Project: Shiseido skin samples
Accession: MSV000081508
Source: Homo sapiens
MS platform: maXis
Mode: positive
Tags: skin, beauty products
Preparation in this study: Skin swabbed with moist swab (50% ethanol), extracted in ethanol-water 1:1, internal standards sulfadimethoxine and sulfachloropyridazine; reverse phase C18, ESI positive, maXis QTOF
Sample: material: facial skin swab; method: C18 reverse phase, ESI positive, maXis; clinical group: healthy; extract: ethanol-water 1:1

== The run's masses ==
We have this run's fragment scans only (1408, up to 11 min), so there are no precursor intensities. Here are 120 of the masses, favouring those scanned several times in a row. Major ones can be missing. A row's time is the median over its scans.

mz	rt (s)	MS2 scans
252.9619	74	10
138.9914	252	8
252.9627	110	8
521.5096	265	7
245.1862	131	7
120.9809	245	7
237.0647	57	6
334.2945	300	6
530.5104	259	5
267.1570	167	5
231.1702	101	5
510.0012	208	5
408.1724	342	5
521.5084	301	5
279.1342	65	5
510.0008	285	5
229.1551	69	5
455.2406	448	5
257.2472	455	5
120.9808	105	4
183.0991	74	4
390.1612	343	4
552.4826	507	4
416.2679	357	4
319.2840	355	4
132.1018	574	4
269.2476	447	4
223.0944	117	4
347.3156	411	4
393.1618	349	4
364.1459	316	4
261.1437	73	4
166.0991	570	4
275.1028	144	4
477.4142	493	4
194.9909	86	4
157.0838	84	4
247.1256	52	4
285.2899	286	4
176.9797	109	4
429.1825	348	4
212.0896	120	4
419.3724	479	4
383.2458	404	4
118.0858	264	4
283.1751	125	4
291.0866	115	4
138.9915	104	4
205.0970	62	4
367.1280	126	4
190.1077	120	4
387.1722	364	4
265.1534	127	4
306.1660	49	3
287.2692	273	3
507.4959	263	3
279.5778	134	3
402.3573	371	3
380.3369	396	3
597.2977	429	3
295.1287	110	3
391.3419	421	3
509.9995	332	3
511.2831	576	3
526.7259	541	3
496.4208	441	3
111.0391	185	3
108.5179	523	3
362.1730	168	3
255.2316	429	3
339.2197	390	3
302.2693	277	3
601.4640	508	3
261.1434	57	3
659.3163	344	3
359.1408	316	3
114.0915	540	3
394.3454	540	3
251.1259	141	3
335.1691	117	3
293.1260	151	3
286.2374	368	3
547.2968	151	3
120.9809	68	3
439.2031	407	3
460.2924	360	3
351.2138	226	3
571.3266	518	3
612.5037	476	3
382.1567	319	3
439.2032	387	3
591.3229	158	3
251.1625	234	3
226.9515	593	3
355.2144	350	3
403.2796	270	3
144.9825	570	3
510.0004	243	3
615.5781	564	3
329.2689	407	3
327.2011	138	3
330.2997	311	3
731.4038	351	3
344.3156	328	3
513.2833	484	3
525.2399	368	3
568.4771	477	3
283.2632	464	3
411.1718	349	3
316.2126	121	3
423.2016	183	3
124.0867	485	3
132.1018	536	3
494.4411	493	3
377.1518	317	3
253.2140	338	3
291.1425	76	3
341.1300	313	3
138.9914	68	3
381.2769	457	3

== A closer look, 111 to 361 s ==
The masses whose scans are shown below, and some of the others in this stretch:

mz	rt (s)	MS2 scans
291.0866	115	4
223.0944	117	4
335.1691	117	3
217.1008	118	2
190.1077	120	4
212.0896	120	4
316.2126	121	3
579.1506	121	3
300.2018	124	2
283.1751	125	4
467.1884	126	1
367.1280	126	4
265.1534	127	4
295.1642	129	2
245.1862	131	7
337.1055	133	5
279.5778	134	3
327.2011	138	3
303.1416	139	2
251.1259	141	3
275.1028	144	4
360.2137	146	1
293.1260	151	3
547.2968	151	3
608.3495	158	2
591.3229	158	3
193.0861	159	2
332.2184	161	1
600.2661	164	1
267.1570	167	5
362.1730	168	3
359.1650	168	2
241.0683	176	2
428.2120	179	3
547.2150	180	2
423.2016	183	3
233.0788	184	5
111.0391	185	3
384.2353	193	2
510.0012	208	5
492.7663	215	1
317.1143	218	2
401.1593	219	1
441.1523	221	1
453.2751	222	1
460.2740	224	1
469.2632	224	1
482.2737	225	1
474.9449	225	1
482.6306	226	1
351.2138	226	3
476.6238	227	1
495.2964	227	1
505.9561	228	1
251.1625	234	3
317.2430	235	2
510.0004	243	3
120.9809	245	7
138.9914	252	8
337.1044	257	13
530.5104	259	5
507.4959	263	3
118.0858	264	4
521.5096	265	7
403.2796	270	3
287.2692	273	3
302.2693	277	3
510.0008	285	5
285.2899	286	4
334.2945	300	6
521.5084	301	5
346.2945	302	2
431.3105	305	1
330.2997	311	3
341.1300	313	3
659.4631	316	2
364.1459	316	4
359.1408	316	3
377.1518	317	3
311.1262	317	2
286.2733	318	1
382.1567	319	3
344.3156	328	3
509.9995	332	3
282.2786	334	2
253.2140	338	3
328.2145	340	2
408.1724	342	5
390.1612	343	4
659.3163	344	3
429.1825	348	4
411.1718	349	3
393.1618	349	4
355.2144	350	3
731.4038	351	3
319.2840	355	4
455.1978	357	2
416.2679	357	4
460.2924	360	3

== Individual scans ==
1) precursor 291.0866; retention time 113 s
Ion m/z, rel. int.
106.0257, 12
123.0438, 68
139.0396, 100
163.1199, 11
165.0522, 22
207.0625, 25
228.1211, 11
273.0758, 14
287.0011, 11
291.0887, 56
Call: Losses from the precursor: H2O to 273.0758. Formula: undetermined. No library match.

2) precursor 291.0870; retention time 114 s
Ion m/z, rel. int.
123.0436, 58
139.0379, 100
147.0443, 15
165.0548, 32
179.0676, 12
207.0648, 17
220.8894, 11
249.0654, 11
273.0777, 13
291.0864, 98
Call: [M+H]+ of C15H14O6, probably epicatechin, Oc1cc(O)c2c(c1)OC(c1ccc(O)c(O)c1)C(O)C2. (p = 0.79).
Ranked candidates for C15H14O6 [M+H]+:
0.79 epicatechin, Oc1cc(O)c2c(c1)OC(c1ccc(O)c(O)c1)C(O)C2
0.21 not listed
Peak formulas, by exact mass:
123.0436 = C7H7O2+
139.0379 = C7H7O3+
147.0443 = C9H7O2+
165.0548 = C9H9O3+
207.0648 = C11H11O4+ (loss of C4H4O2)
273.0777 = C15H13O5+ (loss of H2O)
291.0864 = precursor

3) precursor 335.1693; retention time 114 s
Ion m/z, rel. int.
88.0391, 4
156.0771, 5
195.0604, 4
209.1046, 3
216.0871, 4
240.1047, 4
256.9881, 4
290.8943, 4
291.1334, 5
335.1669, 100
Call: Ion formula probably C13H28NaO8+. Another ion of the same compound would help confirm this.

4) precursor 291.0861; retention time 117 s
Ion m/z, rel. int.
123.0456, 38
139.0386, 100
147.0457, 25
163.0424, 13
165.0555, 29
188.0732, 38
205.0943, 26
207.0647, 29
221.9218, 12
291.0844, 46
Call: C15H15O6+; most likely C15H14O6 as [M+H]+. No structure assigned. (p = 0.89).
Ranked candidates for C15H14O6 [M+H]+:
0.25 epicatechin, Oc1cc(O)c2c(c1)OC(c1ccc(O)c(O)c1)C(O)C2
0.08 2-(2,3-dihydroxyphenyl)-3,4-dihydro-2H-chromene-3,5,7-triol, Oc1cc(O)c2c(c1)OC(c1cccc(O)c1O)C(O)C2
0.06 3`,4,4`,5,7-Pentahydroxyflavan, Oc1cc(O)c2c(c1)OC(c1ccc(O)c(O)c1)CC2O
0.61 not listed
Peak formulas, by exact mass:
123.0456 = C7H7O2+
139.0386 = C7H7O3+
147.0457 = C9H7O2+
165.0555 = C9H9O3+
207.0647 = C11H11O4+ (loss of C4H4O2)
291.0844 = precursor

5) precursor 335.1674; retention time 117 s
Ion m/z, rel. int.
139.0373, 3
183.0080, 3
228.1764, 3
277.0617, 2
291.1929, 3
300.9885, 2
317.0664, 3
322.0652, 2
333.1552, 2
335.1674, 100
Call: The ion is C13H28NaO8+. Another ion of the same compound would help confirm this.

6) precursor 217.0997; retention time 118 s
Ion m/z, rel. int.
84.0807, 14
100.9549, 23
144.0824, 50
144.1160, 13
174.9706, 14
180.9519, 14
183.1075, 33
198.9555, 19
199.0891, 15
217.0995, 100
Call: Losses from the precursor: H2O to 199.0891. Fragments with one fitting formula: 84.0807 C5H10N+. Commonly read as 84.0807 (lysine or pipecolate immonium), though other structures fit. Formula: undetermined. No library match.

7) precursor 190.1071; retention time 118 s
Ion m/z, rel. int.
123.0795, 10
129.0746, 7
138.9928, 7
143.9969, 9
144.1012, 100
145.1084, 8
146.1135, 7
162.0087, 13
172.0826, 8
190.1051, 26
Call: Ion formula probably C8H16NO4+. (p = 0.88).
Peak formulas, by exact mass:
144.1012 = C7H14NO2+ (loss of CH2O2)

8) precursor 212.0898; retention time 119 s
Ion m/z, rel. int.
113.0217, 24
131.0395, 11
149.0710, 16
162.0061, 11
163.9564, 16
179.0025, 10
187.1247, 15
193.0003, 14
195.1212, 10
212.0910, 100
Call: Ion formula probably C8H15NNaO4+. Another ion of the same compound would help confirm this.

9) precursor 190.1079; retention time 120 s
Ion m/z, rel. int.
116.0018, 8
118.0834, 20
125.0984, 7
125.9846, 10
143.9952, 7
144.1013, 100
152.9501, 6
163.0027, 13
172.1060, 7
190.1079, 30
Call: The ion is C8H16NO4+. A better scan would help confirm this. (p = 0.98).
Peak formulas, by exact mass:
144.1013 = C7H14NO2+ (loss of CH2O2)
190.1079 = precursor

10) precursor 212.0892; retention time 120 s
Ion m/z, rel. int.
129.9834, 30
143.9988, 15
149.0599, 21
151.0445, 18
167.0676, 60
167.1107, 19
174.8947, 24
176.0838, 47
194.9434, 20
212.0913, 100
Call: The ion is C8H15NNaO4+. Another ion of the same compound would help confirm this.

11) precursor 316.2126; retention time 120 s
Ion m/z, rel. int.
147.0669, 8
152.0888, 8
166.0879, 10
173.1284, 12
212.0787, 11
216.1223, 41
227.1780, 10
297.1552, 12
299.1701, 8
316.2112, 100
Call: Ion formula probably C16H30NO5+. A better scan would help confirm this.

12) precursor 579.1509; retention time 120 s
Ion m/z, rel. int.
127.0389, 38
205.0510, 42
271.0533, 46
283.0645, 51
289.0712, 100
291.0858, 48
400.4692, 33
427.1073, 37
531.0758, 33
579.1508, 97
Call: Ion formula probably C30H27O12+. (p = 0.58).
Peak formulas, by exact mass:
127.0389 = C6H7O3+
205.0510 = C11H9O4+
283.0645 = C9H15O10+
289.0712 = C15H13O6+
291.0858 = C15H15O6+
427.1073 = C22H19O9+
579.1508 = precursor

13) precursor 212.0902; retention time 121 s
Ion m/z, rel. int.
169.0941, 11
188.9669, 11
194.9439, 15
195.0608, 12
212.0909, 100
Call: The ion is C8H15NNaO4+. Another ion of the same compound would help confirm this.

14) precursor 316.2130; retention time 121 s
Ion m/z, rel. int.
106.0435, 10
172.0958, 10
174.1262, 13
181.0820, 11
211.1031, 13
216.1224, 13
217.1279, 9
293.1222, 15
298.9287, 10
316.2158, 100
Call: Ion formula probably C16H30NO5+. A better scan would help confirm this.

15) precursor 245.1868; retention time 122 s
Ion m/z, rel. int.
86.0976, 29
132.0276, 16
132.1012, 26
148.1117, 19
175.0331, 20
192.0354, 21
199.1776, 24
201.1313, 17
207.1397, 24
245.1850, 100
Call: C12H25N2O3+; most likely C12H24N2O3 as [M+H]+. No structure assigned.

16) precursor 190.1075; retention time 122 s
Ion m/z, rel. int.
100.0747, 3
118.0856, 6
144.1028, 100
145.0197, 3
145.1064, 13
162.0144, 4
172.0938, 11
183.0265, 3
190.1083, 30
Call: The ion is C8H16NO4+. A better scan would help confirm this. (p = 0.98).
Peak formulas, by exact mass:
118.0856 = C5H12NO2+ (loss of C3H4O2)
144.1028 = C7H14NO2+ (loss of CH2O2)
190.1083 = precursor

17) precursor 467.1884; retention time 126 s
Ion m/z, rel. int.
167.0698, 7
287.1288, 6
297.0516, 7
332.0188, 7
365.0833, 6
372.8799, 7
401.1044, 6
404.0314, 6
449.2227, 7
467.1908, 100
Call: Losses from the precursor: C6H12O6 to 287.1288. Formula: undetermined. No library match.

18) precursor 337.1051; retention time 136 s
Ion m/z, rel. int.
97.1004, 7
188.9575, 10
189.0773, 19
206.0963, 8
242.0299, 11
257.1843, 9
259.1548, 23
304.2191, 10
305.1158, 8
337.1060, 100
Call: Fragments with one fitting formula: 97.1004 C7H13+. Tentative formulas, best first: C16H21N2O2S2+ 0.08. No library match.

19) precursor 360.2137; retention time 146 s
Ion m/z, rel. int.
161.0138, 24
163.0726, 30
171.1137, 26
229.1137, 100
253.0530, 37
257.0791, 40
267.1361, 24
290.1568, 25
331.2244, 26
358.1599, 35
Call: Ion formula probably C16H30N3O6+. The call may need more than this one scan. Some main peaks are unassigned, so the spectrum may be mixed.

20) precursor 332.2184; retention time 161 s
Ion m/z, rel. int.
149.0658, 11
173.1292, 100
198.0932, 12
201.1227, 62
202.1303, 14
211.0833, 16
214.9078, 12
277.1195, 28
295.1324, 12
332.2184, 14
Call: Ion formula probably C15H30N3O5+. (p = 0.58).
Ranked candidates for C15H29N3O5 [M+H]+:
0.14 Thr-Val-Leu, CC(C)CC(NC(=O)C(NC(=O)C(N)C(C)O)C(C)C)C(=O)O
0.09 Ser-Leu-Leu, CC(C)CC(NC(=O)C(CC(C)C)NC(=O)C(N)CO)C(=O)O
0.08 Ser-Ile-Ile, CCC(C)C(NC(=O)C(NC(=O)C(N)CO)C(C)CC)C(=O)O
0.07 Ser-Leu-Ile, CCC(C)C(NC(=O)C(CC(C)C)NC(=O)C(N)CO)C(=O)O
0.06 Ser-Ile-Leu, CCC(C)C(NC(=O)C(N)CO)C(=O)NC(CC(C)C)C(=O)O
0.56 not listed
Peak formulas, by exact mass:
173.1292 = C8H17N2O2+
201.1227 = C9H17N2O3+
332.2184 = precursor

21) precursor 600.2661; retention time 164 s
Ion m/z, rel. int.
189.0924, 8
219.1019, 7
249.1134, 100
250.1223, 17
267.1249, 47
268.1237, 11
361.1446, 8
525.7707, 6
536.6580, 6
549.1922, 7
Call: [M+NH4]+ of C28H38O13; probably Lyoniresinol 9'-glucoside, COc1cc(C2c3c(cc(OC)c(O)c3OC)CC(CO)C2COC2OC(CO)C(O)C(O)C2O)cc(OC)c1O or a near isomer. (p = 0.90).
Ranked candidates for C28H38O13 [M+NH4]+:
0.34 Lyoniresinol 9'-glucoside, COc1cc(C2c3c(cc(OC)c(O)c3OC)CC(CO)C2COC2OC(CO)C(O)C(O)C2O)cc(OC)c1O
0.14 COc1cc(C2c3c(cc(OC)c(OC)c3O)CC(COC3OC(CO)C(O)C(O)C3O)C2CO)cc(O)c1OC
0.07 Lyoniresinol 9-glucoside, COc1cc(C2c3c(cc(OC)c(O)c3OC)CC(COC3OC(CO)C(O)C(O)C3O)C2CO)cc(OC)c1O
0.05 COc1cc(C2c3c(cc(OC)c(OC)c3O)CC(CO)C2COC2OC(CO)C(O)C(O)C2O)cc(OC)c1O
0.05 COc1cc(C2c3cc(OC)c(OC)c(O)c3CC(CO)C2CO)cc(OC)c1OC1OC(CO)C(O)C(O)C1O
0.35 not listed
Peak formulas, by exact mass:
189.0924 = C12H13O2+
219.1019 = C13H15O3+
249.1134 = C14H17O4+
250.1223 = C17H16NO+
267.1249 = C14H19O5+

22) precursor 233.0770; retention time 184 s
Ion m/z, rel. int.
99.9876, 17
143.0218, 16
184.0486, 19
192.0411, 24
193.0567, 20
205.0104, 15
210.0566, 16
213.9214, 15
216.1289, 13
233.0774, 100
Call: Ion formula probably C11H14NaO4+. Another ion of the same compound would help confirm this.

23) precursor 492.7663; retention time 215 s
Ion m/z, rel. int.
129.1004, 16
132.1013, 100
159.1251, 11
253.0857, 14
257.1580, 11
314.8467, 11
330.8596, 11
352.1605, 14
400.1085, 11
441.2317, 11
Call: Formula: undetermined. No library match.

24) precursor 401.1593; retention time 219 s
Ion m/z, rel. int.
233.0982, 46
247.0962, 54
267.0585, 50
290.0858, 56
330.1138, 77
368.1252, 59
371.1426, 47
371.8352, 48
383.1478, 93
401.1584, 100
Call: Ion formula probably C22H25O7+. A better scan would help confirm this. Some main peaks are unassigned, so the spectrum may be mixed.

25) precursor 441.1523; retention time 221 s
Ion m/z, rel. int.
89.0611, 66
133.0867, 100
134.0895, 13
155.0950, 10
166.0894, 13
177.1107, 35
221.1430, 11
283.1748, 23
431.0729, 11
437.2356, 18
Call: Ion formula probably C22H26NaO8+. (p = 0.60).
Peak formulas, by exact mass:
89.0611 = C4H9O2+
133.0867 = C6H13O3+
177.1107 = C8H17O4+

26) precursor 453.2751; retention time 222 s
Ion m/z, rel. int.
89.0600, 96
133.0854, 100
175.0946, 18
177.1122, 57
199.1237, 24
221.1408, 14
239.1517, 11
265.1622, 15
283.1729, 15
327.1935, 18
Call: Ion formula probably C21H41O10+. A better scan would help confirm this. (p = 0.73).
Ranked candidates for C21H40O10 [M+H]+:
0.25 C#CCOCCOCCOCCOCCOCCOCCOCCOCCOCCO
0.75 not listed
Peak formulas, by exact mass:
89.0600 = C4H9O2+
133.0854 = C6H13O3+
175.0946 = C8H15O4+
177.1122 = C8H17O4+
221.1408 = C10H21O5+
239.1517 = C10H23O6+
265.1622 = C12H25O6+
283.1729 = C12H27O7+

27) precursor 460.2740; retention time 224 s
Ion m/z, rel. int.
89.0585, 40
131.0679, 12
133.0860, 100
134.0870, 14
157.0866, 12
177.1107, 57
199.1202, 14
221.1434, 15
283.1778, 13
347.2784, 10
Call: C19H42NO11+; most likely C19H38O11 as [M+NH4]+. No structure assigned. A better scan would help confirm this. (p = 0.74).
Ranked candidates for C19H38O11 [M+NH4]+:
0.38 O=C(O)CCOCCOCCOCCOCCOCCOCCOCCOCCO
0.04 COC(=O)COCCOCCOCCOCCOCCOCCOCCOCCO
0.58 not listed
Peak formulas, by exact mass:
89.0585 = C4H9O2+
133.0860 = C6H13O3+
157.0866 = C8H13O3+
177.1107 = C8H17O4+
283.1778 = C12H27O7+

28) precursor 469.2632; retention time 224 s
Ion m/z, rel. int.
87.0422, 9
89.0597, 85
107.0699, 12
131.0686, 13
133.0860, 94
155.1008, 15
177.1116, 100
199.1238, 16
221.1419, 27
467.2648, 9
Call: Fragments with one fitting formula: 107.0699 C4H11O3+, 89.0597 C4H9O2+, 87.0422 C4H7O2+. Commonly read as 89.0597 (polyethylene glycol unit), though other structures fit. Formula: undetermined. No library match.

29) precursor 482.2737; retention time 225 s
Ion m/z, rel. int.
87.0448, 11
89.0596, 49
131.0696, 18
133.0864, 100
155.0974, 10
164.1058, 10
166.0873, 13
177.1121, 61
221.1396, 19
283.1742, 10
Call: Fragments with one fitting formula: 89.0596 C4H9O2+, 87.0448 C4H7O2+. Commonly read as 89.0596 (polyethylene glycol unit), though other structures fit. Formula: undetermined. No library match.

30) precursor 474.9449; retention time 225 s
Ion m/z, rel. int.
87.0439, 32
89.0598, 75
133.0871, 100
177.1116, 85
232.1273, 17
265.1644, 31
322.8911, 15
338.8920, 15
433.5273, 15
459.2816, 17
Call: Fragments with one fitting formula: 89.0598 C4H9O2+, 87.0439 C4H7O2+. Commonly read as 89.0598 (polyethylene glycol unit), though other structures fit. Formula: undetermined. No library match.

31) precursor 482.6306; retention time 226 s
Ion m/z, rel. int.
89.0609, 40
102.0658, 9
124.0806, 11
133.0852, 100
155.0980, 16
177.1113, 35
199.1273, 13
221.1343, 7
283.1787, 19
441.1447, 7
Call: Fragments with one fitting formula: 89.0609 C4H9O2+. Commonly read as 89.0609 (polyethylene glycol unit), though other structures fit. Formula: undetermined. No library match.

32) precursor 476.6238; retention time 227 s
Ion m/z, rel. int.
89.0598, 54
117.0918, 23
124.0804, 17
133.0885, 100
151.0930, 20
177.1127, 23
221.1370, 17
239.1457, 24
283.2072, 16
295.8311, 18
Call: Fragments with one fitting formula: 89.0598 C4H9O2+. Commonly read as 89.0598 (polyethylene glycol unit), though other structures fit. Formula: undetermined. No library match.

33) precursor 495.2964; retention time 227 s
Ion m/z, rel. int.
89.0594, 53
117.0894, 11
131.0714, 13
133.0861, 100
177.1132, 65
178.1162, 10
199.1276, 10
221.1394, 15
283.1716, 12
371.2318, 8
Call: Fragments with one fitting formula: 89.0594 C4H9O2+. Commonly read as 89.0594 (polyethylene glycol unit), though other structures fit. Formula: undetermined. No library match.

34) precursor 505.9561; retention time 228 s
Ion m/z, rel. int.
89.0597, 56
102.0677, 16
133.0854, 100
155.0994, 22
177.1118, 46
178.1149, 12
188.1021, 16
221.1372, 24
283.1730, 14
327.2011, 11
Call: Fragments with one fitting formula: 89.0597 C4H9O2+. Commonly read as 89.0597 (polyethylene glycol unit), though other structures fit. Formula: undetermined. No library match.

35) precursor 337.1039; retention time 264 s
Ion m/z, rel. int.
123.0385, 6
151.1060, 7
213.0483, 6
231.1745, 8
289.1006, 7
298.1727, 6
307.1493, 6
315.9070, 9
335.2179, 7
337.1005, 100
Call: Losses from the precursor: CH4S to 289.1006. Fragments with one fitting formula: 151.1060 C5H15N2O3+. Formula: undetermined. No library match.

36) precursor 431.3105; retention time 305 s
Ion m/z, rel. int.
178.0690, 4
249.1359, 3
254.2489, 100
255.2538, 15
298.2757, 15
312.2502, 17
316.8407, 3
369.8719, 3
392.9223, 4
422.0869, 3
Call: Tentative formulas, best first: C22H43N2O6+ 0.10. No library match.

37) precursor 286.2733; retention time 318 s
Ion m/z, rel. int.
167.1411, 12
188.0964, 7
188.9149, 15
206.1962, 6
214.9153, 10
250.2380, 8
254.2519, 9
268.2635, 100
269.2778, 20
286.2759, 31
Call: Ion formula probably C17H36NO2+. (p = 0.81).
Peak formulas, by exact mass:
268.2635 = C17H34NO+ (loss of H2O)
286.2759 = precursor

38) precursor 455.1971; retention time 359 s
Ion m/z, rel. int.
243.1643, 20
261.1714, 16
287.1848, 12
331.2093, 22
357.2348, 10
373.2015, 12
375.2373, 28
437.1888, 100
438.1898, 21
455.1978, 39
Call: Losses from the precursor: H2O to 437.1888. Tentative formulas, best first: C18H36N2O7PS+ 0.18. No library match.

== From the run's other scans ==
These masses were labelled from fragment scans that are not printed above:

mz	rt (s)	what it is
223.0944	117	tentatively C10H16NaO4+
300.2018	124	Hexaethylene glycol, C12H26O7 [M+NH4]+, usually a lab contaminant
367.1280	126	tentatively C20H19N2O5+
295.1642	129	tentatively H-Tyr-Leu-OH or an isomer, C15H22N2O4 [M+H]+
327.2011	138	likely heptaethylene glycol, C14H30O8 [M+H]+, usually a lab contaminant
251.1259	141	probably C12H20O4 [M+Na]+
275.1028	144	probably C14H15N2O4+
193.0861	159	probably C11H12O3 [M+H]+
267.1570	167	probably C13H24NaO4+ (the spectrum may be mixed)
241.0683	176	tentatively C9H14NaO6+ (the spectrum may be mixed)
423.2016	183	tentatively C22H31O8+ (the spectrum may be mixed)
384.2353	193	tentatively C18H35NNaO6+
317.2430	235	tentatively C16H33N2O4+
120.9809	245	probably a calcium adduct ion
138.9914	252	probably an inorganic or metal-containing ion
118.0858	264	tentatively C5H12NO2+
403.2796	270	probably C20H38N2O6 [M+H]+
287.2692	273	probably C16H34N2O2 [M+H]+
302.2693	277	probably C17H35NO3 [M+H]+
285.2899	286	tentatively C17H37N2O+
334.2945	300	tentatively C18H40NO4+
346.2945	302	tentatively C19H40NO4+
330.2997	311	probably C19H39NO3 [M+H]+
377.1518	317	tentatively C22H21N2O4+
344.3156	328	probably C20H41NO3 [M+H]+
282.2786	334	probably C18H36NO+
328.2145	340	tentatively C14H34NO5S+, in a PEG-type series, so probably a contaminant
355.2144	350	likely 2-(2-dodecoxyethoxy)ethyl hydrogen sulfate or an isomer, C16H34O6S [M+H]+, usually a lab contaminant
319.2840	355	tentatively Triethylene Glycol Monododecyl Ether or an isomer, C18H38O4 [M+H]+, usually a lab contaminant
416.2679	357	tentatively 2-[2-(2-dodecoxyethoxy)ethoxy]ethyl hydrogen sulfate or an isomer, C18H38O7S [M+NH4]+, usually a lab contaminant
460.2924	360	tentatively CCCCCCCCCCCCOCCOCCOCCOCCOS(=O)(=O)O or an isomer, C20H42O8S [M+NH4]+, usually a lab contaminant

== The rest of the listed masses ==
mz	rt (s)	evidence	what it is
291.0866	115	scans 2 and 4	likely epicatechin, C15H14O6 [M+H]+
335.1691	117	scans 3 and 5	tentatively C13H28NaO8+
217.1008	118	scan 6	not assigned
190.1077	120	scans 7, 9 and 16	tentatively C8H16NO4+
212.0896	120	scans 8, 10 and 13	tentatively C8H15NNaO4+
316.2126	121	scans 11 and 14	tentatively C16H30NO5+
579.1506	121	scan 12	tentatively C30H27O12+
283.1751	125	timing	probably [M+H]+ of the molecule that gives 300.2018 (Hexaethylene glycol), usually a lab contaminant
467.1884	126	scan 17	not assigned
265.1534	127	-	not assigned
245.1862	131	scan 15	probably C12H24N2O3 [M+H]+
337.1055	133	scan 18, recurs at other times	not assigned (perhaps background, or a peak's tail)
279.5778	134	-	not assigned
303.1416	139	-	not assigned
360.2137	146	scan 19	tentatively C16H30N3O6+ (the spectrum may be mixed)
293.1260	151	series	probably an ethoxylated polymer, one of a series with steps of C2H4O
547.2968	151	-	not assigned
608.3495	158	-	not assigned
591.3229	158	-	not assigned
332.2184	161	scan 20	tentatively C15H30N3O5+
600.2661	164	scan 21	likely Lyoniresinol 9'-glucoside or an isomer, C28H38O13 [M+NH4]+
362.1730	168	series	probably an ethoxylated polymer, one of a series with steps of C2H4O
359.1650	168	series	probably an ethoxylated polymer, one of a series with steps of C2H4O
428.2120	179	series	probably an ethoxylated polymer, one of a series with steps of C2H4O
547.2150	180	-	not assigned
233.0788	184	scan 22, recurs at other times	tentatively C11H14NaO4+ (perhaps background, or a peak's tail)
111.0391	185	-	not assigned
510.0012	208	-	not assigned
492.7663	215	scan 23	not assigned
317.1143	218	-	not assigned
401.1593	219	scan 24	tentatively C22H25O7+ (the spectrum may be mixed)
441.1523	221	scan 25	tentatively C22H26NaO8+
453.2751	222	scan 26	tentatively C21H41O10+
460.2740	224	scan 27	probably C19H38O11 [M+NH4]+
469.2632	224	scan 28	not assigned
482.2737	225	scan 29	not assigned
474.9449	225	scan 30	not assigned
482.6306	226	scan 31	not assigned
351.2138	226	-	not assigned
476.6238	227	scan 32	not assigned
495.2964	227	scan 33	not assigned
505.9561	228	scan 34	not assigned
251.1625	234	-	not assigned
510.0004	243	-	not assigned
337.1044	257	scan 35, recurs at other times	not assigned (perhaps background, or a peak's tail)
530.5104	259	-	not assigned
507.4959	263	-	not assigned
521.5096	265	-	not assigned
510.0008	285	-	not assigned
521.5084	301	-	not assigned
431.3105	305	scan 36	not assigned
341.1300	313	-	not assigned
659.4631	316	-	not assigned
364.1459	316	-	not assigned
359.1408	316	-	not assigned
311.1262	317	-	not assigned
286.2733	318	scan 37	tentatively C17H36NO2+
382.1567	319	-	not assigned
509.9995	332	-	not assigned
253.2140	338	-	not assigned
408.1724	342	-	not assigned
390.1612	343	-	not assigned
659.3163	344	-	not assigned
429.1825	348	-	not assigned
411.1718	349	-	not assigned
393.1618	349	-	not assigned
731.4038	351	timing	probably [2M+Na]+ of the molecule that gives 355.2144 (likely 2-(2-dodecoxyethoxy)ethyl hydrogen sulfate or an isomer), usually a lab contaminant
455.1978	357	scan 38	not assigned

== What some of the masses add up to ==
- At 124 s, 2 masses probably come from one molecule, Hexaethylene glycol (C12H26O7), usually a lab contaminant: 300.2018 [M+NH4]+ and 283.1751 [M+H]+.
- At 350 s, 2 masses probably come from one molecule, likely 2-(2-dodecoxyethoxy)ethyl hydrogen sulfate or an isomer (C16H34O6S), usually a lab contaminant: 355.2144 [M+H]+ and 731.4038 [2M+Na]+.